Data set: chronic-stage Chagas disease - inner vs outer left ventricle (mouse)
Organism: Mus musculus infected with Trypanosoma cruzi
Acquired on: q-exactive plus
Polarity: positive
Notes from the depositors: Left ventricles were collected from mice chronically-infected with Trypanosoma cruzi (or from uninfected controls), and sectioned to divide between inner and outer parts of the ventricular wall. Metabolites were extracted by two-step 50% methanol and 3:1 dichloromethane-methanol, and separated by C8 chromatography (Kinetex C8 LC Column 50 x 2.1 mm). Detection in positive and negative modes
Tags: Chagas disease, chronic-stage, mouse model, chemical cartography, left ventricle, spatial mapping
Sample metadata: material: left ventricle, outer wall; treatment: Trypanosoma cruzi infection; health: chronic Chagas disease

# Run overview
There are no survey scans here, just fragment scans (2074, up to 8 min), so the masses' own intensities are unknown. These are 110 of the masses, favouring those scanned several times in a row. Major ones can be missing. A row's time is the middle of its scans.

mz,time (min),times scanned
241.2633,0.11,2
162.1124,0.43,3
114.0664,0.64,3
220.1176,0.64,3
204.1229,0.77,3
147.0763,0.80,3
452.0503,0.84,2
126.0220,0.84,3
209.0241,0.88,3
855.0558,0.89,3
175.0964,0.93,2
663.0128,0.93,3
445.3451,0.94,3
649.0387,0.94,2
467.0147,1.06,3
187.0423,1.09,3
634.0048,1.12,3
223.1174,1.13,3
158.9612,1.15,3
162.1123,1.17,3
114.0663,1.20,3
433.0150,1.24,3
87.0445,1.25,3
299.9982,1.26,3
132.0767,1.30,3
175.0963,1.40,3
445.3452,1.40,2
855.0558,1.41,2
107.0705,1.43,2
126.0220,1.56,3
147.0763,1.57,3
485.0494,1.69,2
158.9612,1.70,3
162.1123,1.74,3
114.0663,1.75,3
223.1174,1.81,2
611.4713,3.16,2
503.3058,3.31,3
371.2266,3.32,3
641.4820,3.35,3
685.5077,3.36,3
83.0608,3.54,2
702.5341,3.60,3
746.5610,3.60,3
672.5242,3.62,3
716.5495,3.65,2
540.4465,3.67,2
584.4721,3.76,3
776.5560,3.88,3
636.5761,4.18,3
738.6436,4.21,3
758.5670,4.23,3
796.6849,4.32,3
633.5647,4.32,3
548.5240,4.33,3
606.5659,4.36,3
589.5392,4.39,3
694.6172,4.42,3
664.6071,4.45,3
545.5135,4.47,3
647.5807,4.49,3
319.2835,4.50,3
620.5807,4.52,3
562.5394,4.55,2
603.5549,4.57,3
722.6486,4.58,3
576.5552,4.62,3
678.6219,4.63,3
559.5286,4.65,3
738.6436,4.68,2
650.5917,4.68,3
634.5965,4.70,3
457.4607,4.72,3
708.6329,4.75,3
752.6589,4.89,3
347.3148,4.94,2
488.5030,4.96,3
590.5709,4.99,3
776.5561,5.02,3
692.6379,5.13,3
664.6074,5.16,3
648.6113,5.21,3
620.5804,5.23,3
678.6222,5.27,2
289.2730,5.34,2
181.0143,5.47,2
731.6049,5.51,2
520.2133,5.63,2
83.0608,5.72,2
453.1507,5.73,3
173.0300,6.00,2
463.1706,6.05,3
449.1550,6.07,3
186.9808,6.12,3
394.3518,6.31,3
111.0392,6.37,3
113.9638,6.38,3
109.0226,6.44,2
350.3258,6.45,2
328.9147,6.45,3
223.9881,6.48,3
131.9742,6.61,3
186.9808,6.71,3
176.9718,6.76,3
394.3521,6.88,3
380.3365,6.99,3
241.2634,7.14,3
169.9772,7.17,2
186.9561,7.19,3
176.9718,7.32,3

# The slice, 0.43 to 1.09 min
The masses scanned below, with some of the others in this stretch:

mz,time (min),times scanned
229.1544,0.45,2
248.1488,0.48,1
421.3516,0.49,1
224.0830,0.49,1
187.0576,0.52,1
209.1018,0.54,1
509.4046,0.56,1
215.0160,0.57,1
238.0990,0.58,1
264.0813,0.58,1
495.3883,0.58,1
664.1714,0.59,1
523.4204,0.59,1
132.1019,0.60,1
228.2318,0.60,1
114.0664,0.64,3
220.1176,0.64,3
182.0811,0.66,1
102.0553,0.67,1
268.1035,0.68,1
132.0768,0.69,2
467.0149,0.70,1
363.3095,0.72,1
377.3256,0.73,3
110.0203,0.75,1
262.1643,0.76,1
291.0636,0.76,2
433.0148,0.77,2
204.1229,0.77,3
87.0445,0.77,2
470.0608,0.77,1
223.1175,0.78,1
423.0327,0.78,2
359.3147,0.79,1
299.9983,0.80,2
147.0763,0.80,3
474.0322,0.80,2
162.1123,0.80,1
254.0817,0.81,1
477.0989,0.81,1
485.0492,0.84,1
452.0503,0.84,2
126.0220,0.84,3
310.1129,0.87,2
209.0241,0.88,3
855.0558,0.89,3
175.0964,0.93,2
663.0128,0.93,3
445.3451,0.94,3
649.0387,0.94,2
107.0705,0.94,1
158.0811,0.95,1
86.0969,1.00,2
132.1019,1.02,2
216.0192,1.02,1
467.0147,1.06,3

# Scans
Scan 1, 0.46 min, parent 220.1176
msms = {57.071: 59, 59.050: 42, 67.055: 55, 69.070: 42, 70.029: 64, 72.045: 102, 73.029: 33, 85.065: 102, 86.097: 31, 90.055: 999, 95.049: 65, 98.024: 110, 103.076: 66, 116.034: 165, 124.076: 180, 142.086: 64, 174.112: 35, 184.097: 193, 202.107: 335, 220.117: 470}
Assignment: [M+H]+ of pantothenic acid (C9H17NO5); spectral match. CC(C)(CO)C(O)C(=O)NCCC(=O)O.
Fragment ions: m/z 57.071 C4H9+ loss of C5H9NO5; m/z 59.050 C3H7O+ loss of C6H11NO4; m/z 67.055 C5H7+ loss of C4H11NO5; m/z 69.070 C5H9+ loss of C4H9NO5; m/z 70.029 C3H4NO+ loss of C6H14O4; m/z 72.045 C3H6NO+ loss of C6H12O4; m/z 73.029 C3H5O2+ loss of C6H13NO3; m/z 85.065 C5H9O+ loss of C4H9NO4; m/z 86.097 C5H12N+ loss of C4H6O5; m/z 90.055 C3H8NO2+ loss of C6H10O3; m/z 95.049 C6H7O+; m/z 98.024 C4H4NO2+; m/z 103.076 C5H11O2+ (*C(O)C(C)(C)CO); m/z 116.034 C4H6NO3+ (*C(=O)NCCC(=O)O); m/z 124.076 C7H10NO+; m/z 142.086 C7H12NO2+ loss of C2H6O3; m/z 174.112 C8H16NO3+ loss of CH2O2; m/z 184.097 C9H14NO3+ loss of 2 H2O; m/z 202.107 C9H16NO4+ loss of H2O; m/z 220.117 C9H18NO5+ precursor

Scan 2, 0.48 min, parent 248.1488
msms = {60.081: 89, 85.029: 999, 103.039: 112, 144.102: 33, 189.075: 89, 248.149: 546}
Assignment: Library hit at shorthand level: CAR 4:0;O | C11H21NO5 | [M+H]+.
Fragment ions: m/z 60.081 C3H10N+ loss of C8H12O5; m/z 85.029 C4H5O2+ loss of C7H17NO3; m/z 103.039 C4H7O3+ loss of C7H15NO2; m/z 144.102 C7H14NO2+ loss of C4H8O3; m/z 189.075 C8H13O5+ loss of C3H9N; m/z 248.149 C11H22NO5+ precursor

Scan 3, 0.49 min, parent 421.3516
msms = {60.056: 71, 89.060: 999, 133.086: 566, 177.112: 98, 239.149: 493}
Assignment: C23H49O6+; most likely C23H48O6 as [M+H]+. No structure assigned. Confidence 0.98. Likely class: Organooxygen compounds.
Fragment ions: m/z 239.149 C10H23O6+ loss of C13H26
Possible structures for C23H48O6 [M+H]+ (probability): 2-[2-[2-[2-(2-tridecoxyethoxy)ethoxy]ethoxy]ethoxy]ethanol, CCCCCCCCCCCCCOCCOCCOCCOCCOCCO, p=16%; CCCCCCCCCCCC(C)OCCOCCOCCOCCOCCO (in silico), p=8%; something else, p=76%

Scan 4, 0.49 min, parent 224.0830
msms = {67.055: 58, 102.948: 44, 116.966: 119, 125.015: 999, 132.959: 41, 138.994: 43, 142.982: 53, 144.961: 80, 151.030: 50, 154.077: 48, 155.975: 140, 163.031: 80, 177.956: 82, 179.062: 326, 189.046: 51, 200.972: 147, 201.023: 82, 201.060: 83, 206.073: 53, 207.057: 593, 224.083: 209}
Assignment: The ion is C12H15ClNO+. Confidence 1.00. Likely class: Benzene and substituted derivatives.
Fragment ions: m/z 67.055 C5H7+ loss of C7H8ClNO; m/z 125.015 C7H6Cl+ loss of C5H9NO; m/z 138.994 C7H4ClO+ loss of C5H11N; m/z 151.030 C9H8Cl+ loss of C3H7NO; m/z 163.031 C10H8Cl+ loss of C2H7NO; m/z 179.062 C11H12Cl+ loss of CH3NO; m/z 189.046 C12H10Cl+ loss of H2O + NH3; m/z 206.073 C12H13ClN+ loss of H2O; m/z 207.057 C12H12ClO+ loss of NH3; m/z 224.083 C12H15ClNO+ precursor

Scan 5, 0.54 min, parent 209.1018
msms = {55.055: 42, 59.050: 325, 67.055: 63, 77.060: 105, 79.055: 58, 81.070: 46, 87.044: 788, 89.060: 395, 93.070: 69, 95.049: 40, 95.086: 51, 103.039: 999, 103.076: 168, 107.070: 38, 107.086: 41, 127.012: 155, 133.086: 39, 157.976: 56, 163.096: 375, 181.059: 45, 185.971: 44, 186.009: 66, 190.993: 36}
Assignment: The ion is C8H17O6+. Confidence 0.98.
Fragment ions: m/z 55.055 C4H7+ loss of C4H10O6; m/z 59.050 C3H7O+ loss of C5H10O5; m/z 67.055 C5H7+; m/z 77.060 C3H9O2+ loss of C5H8O4; m/z 79.055 C6H7+; m/z 81.070 C6H9+; m/z 87.044 C4H7O2+ loss of C4H10O4; m/z 89.060 C4H9O2+ loss of C4H8O4; m/z 93.070 C7H9+; m/z 95.086 C7H11+; m/z 103.039 C4H7O3+ loss of C4H10O3; m/z 103.076 C5H11O2+ loss of C3H6O4; m/z 163.096 C7H15O4+ loss of CH2O2

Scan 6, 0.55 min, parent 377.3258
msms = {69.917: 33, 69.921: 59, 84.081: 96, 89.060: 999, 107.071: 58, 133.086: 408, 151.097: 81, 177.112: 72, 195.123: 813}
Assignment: C21H45O5+; most likely C21H44O5 as [M+H]+. No structure assigned. Confidence 0.97.
Fragment ions: m/z 107.071 C4H11O3+; m/z 151.097 C6H15O4+; m/z 195.123 C8H19O5+ loss of C13H26
Possible structures for C21H44O5 [M+H]+ (probability): 2-[2-[2-(2-tridecoxyethoxy)ethoxy]ethoxy]ethanol, CCCCCCCCCCCCCOCCOCCOCCOCCO, p=46%; 2-[2-[2-[2-(11-methyldodecoxy)ethoxy]ethoxy]ethoxy]ethanol, CC(C)CCCCCCCCCCOCCOCCOCCOCCO, p=3%; something else, p=51%

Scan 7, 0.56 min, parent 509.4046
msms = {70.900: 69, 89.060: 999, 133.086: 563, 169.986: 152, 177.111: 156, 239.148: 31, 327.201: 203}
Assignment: C27H57O8+; most likely C27H56O8 as [M+H]+. No structure assigned. Confidence 0.96.
Fragment ions: m/z 327.201 C14H31O8+ loss of C13H26
Possible structures for C27H56O8 [M+H]+ (probability): CCCCCCCCCCCCCOCCOCCOCCOCCOCCOCCOCCO, p=17%; CCCCCCCCCCCC(C)OCCOCCOCCOCCOCCOCCOCCO (in silico), p=8%; CC(C)CCCCCCCCCCOCCOCCOCCOCCOCCOCCOCCO, p=4%; something else, p=71%

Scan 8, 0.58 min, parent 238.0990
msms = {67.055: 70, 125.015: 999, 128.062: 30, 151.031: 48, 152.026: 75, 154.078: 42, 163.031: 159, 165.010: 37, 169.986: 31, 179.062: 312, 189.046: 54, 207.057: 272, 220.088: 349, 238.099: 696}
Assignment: Ketamine, C13H16ClNO, [M+H]+, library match (level 2). SMILES CNC1(c2ccccc2Cl)CCCCC1=O.
Fragment ions: m/z 67.055 C5H7+ loss of C8H10ClNO; m/z 125.015 C7H6Cl+ chlorobenzyl; m/z 151.031 C9H8Cl+ loss of C4H9NO; m/z 152.026 C8H7ClN+ loss of C5H10O; m/z 163.031 C10H8Cl+ loss of C3H9NO; m/z 165.010 C9H6ClO+ loss of C4H11N; m/z 179.062 C11H12Cl+ loss of C2H5NO; m/z 189.046 C12H10Cl+; m/z 207.057 C12H12ClO+ loss of CH5N; m/z 220.088 C13H15ClN+ loss of H2O; m/z 238.099 C13H17ClNO+ precursor

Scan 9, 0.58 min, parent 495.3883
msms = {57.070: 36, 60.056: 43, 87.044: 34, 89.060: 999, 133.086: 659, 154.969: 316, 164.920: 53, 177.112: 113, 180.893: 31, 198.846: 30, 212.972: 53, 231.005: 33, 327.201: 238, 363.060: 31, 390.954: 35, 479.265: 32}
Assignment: C26H55O8+; most likely C26H54O8 as [M+H]+. No structure assigned. Confidence 0.95.
Fragment ions: m/z 89.060 C4H9O2+; m/z 327.201 C14H31O8+ loss of C12H24
Possible structures for C26H54O8 [M+H]+ (probability): Dodecylheptaglycol, CCCCCCCCCCCCOCCOCCOCCOCCOCCOCCOCCO, p=36%; CCCCCCCC(CCCC)OCCOCCOCCOCCOCCOCCOCCO, p=4%; CCCCCCCCCCC(C)OCCOCCOCCOCCOCCOCCOCCO (in silico), p=3%; something else, p=57%

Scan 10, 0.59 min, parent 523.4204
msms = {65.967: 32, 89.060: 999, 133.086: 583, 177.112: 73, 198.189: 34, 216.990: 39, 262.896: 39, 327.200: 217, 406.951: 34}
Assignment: C28H59O8+; most likely C28H58O8 as [M+H]+. No structure assigned. Confidence 0.95. Likely class: Organooxygen compounds.

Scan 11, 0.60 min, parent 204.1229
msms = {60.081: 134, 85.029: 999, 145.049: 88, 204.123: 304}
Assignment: The ion is C9H18NO4+. Confidence 1.00.
Fragment ions: m/z 60.081 C3H10N+ loss of C6H8O4; m/z 85.029 C4H5O2+ loss of C5H13NO2; m/z 145.049 C6H9O4+ loss of C3H9N; m/z 204.123 C9H18NO4+ precursor

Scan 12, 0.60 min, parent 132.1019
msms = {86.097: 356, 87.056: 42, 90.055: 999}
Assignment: C6H14NO2+; most likely C6H13NO2 as [M+H]+. No structure assigned. Confidence 0.99.
Fragment ions: m/z 86.097 C5H12N+ loss of CH2O2; m/z 90.055 C3H8NO2+ loss of C3H6
Possible structures for C6H13NO2 [M+H]+ (probability): 2-(propan-2-ylamino)propanoic acid, CC(C)NC(C)C(=O)O, p=6%; Leucine, CC(C)CC(N)C(=O)O, p=5%; something else, p=89%

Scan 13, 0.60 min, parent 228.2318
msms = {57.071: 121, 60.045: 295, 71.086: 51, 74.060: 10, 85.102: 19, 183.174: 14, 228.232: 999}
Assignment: C14H30NO+; most likely C14H29NO as [M+H]+. No structure assigned. Confidence 0.93.
Fragment ions: m/z 57.071 C4H9+ loss of C10H21NO; m/z 60.045 C2H6NO+ loss of C12H24; m/z 71.086 C5H11+ loss of C9H19NO; m/z 85.102 C6H13+ loss of C8H17NO; m/z 183.174 C12H23O+ loss of C2H7N; m/z 228.232 C14H30NO+ precursor
Possible structures for C14H29NO [M+H]+ (probability): N-dodecylacetamide, CCCCCCCCCCCCNC(C)=O, p=32%; something else, p=68%

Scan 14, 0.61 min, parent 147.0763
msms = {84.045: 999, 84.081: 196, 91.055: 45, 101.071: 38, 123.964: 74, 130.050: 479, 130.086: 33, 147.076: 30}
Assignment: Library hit: Glutamine; C5H10N2O3; [M+H]+; N=C(O)CCC(N)C(=O)O.
Fragment ions: m/z 84.045 C4H6NO+ loss of CH5NO2; m/z 101.071 C4H9N2O+ loss of CH2O2; m/z 130.050 C5H8NO3+ loss of NH3; m/z 147.076 C5H11N2O3+ precursor

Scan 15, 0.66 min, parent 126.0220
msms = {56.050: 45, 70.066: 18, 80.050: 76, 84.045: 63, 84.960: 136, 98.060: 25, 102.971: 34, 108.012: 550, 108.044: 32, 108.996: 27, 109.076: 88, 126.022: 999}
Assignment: [M+H]+ of C2H7NO3S: Taurine, NCCS(=O)(=O)O, or an isomer much like it. Confidence 0.94.
Fragment ions: m/z 108.012 C2H6NO2S+ loss of H2O; m/z 108.996 C2H5O3S+ loss of NH3; m/z 126.022 C2H8NO3S+ precursor
Possible structures for C2H7NO3S [M+H]+ (probability): Taurine, NCCS(=O)(=O)O, p=48%; something else, p=52%

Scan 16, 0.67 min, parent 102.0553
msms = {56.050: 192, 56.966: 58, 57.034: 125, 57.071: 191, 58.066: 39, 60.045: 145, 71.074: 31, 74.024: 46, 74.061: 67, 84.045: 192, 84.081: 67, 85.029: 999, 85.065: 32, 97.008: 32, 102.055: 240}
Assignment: C4H8NO2+; most likely C4H7NO2 as [M+H]+. No structure assigned. Confidence 0.84.
Fragment ions: m/z 56.050 C3H6N+ loss of CH2O2; m/z 57.034 C3H5O+ loss of CH3NO; m/z 60.045 C2H6NO+ loss of C2H2O; m/z 74.024 C2H4NO2+ loss of C2H4; m/z 74.061 C3H8NO+ loss of CO; m/z 84.045 C4H6NO+ loss of H2O; m/z 85.029 C4H5O2+ loss of NH3; m/z 102.055 C4H8NO2+ precursor
Possible structures for C4H7NO2 [M+H]+ (probability): Homoserine lactone, NC1CCOC1=O, p=13%; 4-aminooxolan-2-one, NC1COC(=O)C1, p=4%; Acetoacetamide, CC(=O)CC(N)=O, p=3%; 5-aminooxolan-2-one, NC1CCC(=O)O1, p=3%; something else, p=77%

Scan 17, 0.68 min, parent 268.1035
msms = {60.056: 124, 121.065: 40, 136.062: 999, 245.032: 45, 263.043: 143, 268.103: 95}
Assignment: Ion formula probably C10H14N5O4+. Confidence 0.87.
Fragment ions: m/z 136.062 C5H6N5+ loss of C5H8O4; m/z 268.103 C10H14N5O4+ precursor
Possible structures for C10H13N5O4 [M+H]+ (probability): 2-(hydroxymethyl)-5-(2-imino-1H-purin-9-yl)oxolane-3,4-diol, N=c1nc2c(c[nH]1)ncn2C1OC(CO)C(O)C1O, p=11%; Adenosine, Nc1ncnc2c1ncn2C1OC(CO)C(O)C1O, p=8%; Nc1nncc2c1ncn2C1OC(CO)C(O)C1O, p=4%; something else, p=77%

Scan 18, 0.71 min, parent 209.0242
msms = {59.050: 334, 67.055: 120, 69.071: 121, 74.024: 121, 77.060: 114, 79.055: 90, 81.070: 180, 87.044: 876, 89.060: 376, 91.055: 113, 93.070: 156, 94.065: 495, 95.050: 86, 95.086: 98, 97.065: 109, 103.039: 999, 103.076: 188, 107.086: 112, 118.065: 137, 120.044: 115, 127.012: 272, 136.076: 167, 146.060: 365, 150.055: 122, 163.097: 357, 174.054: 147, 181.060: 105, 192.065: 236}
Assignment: C8H10NaO3S+; most likely C8H10O3S as [M+Na]+. No structure assigned. This ion alone may not settle the call. Confidence 0.93.
Fragment ions: m/z 59.050 C3H7O+ loss of C5H3NaO2S; m/z 67.055 C5H7+ loss of C3H3NaO3S; m/z 69.071 C5H9+ loss of C3HNaO3S; m/z 79.055 C6H7+ loss of C2H3NaO3S; m/z 81.070 C6H9+ loss of C2HNaO3S; m/z 87.044 C4H7O2+ loss of C4H3NaOS; m/z 89.060 C4H9O2+ loss of C4HNaOS; m/z 91.055 C7H7+ loss of CH3NaO3S; m/z 93.070 C7H9+ loss of CHNaO3S; m/z 95.050 C6H7O+ loss of C2H3NaO2S; m/z 97.065 C6H9O+ loss of C2HNaO2S; m/z 103.039 C4H7O3+ loss of C4H3NaS

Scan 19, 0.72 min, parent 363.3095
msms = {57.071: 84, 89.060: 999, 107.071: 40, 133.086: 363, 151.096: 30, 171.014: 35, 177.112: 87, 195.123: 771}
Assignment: C20H43O5+; most likely C20H42O5 as [M+H]+. No structure assigned. Confidence 0.98.
Fragment ions: m/z 57.071 C4H9+; m/z 107.071 C4H11O3+; m/z 195.123 C8H19O5+ loss of C12H24

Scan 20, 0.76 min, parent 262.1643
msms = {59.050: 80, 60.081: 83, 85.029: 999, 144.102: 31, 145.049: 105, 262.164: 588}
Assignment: Fragments are those of a acylcarnitine. Mass fits CAR 5:0;O, C12H23NO5, as [M+H]+. The places of the oxygens and of any double bond are not determined.
Fragment ions: m/z 59.050 C3H7O+; m/z 60.081 C3H10N+; m/z 85.029 C4H5O2+ loss of C8H19NO3; m/z 145.049 C6H9O4+ loss of C6H15NO; m/z 262.164 C12H24NO5+ precursor

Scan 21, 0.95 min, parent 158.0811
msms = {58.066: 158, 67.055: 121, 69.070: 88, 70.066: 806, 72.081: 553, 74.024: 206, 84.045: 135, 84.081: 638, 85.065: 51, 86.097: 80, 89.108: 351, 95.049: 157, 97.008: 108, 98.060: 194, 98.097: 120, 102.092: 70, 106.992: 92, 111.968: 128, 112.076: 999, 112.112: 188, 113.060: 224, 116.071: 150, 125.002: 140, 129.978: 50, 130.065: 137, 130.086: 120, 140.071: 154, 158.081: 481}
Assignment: C7H12NO3+; most likely C7H11NO3 as [M+H]+. No structure assigned. Confidence 0.75.
Fragment ions: m/z 58.066 C3H8N+ loss of C4H4O3; m/z 67.055 C5H7+ loss of C2H5NO3; m/z 69.070 C5H9+ loss of C2H3NO3; m/z 70.066 C4H8N+ loss of C3H4O3; m/z 72.081 C4H10N+ loss of C3H2O3; m/z 74.024 C2H4NO2+ loss of C5H8O; m/z 84.045 C4H6NO+ loss of C3H6O2; m/z 84.081 C5H10N+ loss of C2H2O3; m/z 85.065 C5H9O+ loss of C2H3NO2; m/z 86.097 C5H12N+ loss of C2O3; m/z 95.049 C6H7O+ loss of CH5NO2; m/z 98.060 C5H8NO+ loss of C2H4O2; m/z 102.092 C5H12NO+ loss of C2O2; m/z 112.076 C6H10NO+ loss of CH2O2; m/z 113.060 C6H9O2+ loss of CH3NO; m/z 116.071 C5H10NO2+ loss of C2H2O; m/z 130.086 C6H12NO2+ loss of CO; m/z 140.071 C7H10NO2+ loss of H2O; m/z 158.081 C7H12NO3+ precursor

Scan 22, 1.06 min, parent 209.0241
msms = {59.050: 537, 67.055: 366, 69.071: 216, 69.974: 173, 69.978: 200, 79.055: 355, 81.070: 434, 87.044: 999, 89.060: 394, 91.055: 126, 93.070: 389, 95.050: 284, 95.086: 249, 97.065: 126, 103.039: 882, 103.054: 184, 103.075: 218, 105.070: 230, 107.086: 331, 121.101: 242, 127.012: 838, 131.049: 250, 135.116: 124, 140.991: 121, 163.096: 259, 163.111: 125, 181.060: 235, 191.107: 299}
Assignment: C8H10NaO3S+; most likely C8H10O3S as [M+Na]+. No structure assigned. This ion alone may not settle the call. Confidence 0.93.
Fragment ions: m/z 59.050 C3H7O+ loss of C5H3NaO2S; m/z 67.055 C5H7+ loss of C3H3NaO3S; m/z 69.071 C5H9+ loss of C3HNaO3S; m/z 79.055 C6H7+ loss of C2H3NaO3S; m/z 81.070 C6H9+ loss of C2HNaO3S; m/z 87.044 C4H7O2+ loss of C4H3NaOS; m/z 89.060 C4H9O2+ loss of C4HNaOS; m/z 91.055 C7H7+ loss of CH3NaO3S; m/z 93.070 C7H9+ loss of CHNaO3S; m/z 95.050 C6H7O+ loss of C2H3NaO2S; m/z 97.065 C6H9O+ loss of C2HNaO2S; m/z 103.039 C4H7O3+ loss of C4H3NaS; m/z 103.054 C8H7+; m/z 105.070 C8H9+ loss of HNaO3S

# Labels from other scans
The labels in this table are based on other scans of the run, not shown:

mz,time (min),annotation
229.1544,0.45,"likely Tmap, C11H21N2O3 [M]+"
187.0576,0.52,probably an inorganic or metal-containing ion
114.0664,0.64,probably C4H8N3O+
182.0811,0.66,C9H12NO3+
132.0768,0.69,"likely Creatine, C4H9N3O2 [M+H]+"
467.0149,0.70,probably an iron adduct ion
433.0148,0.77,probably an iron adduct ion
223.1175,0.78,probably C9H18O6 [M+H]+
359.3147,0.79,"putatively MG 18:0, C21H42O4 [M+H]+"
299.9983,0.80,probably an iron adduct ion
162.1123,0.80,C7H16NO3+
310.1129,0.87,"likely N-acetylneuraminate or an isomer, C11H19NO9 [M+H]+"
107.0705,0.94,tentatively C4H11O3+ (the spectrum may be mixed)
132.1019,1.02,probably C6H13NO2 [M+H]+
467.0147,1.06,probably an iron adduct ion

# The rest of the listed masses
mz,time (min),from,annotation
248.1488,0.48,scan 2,"putatively CAR 4:0;O, C11H21NO5 [M+H]+"
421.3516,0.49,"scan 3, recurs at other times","probably C23H48O6 [M+H]+ (perhaps background, or a peak's tail)"
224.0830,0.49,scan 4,C12H15ClNO+
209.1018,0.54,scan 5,C8H17O6+
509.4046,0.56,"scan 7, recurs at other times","probably C27H56O8 [M+H]+ (perhaps background, or a peak's tail)"
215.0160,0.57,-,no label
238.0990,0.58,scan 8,"putatively Ketamine, C13H16ClNO [M+H]+"
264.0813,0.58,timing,probably [M+2Na-H]+ of the molecule that gives 220.1176 (putatively pantothenic acid)
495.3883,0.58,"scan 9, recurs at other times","probably C26H54O8 [M+H]+ (perhaps background, or a peak's tail)"
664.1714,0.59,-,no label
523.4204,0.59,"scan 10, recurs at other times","probably C28H58O8 [M+H]+ (perhaps background, or a peak's tail)"
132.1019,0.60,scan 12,probably C6H13NO2 [M+H]+
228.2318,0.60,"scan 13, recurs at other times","probably C14H29NO [M+H]+ (perhaps background, or a peak's tail)"
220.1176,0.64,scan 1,"putatively pantothenic acid, C9H17NO5 [M+H]+"
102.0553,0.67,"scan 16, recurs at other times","probably C4H7NO2 [M+H]+ (perhaps background, or a peak's tail)"
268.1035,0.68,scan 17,tentatively C10H14N5O4+
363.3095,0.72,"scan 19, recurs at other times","probably C20H42O5 [M+H]+ (perhaps background, or a peak's tail)"
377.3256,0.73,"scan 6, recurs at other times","probably C21H44O5 [M+H]+ (perhaps background, or a peak's tail)"
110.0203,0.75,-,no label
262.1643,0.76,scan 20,"CAR 5:0;O, C12H23NO5 [M+H]+"
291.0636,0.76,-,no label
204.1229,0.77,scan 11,C9H18NO4+
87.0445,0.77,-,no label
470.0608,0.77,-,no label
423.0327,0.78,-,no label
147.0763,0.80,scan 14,"putatively Glutamine, C5H10N2O3 [M+H]+"
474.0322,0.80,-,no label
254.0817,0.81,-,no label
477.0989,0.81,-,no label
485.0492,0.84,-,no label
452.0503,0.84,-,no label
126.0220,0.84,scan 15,"Taurine or an isomer, C2H7NO3S [M+H]+"
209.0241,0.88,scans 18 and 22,probably C8H10O3S [M+Na]+
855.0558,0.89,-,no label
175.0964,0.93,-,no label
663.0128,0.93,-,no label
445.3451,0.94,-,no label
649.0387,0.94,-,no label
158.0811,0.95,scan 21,probably C7H11NO3 [M+H]+
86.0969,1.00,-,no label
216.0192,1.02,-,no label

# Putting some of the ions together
- At 0.64 min, 2 masses probably come from one molecule, putatively pantothenic acid (C9H17NO5): 220.1176 [M+H]+ and 264.0813 [M+2Na-H]+.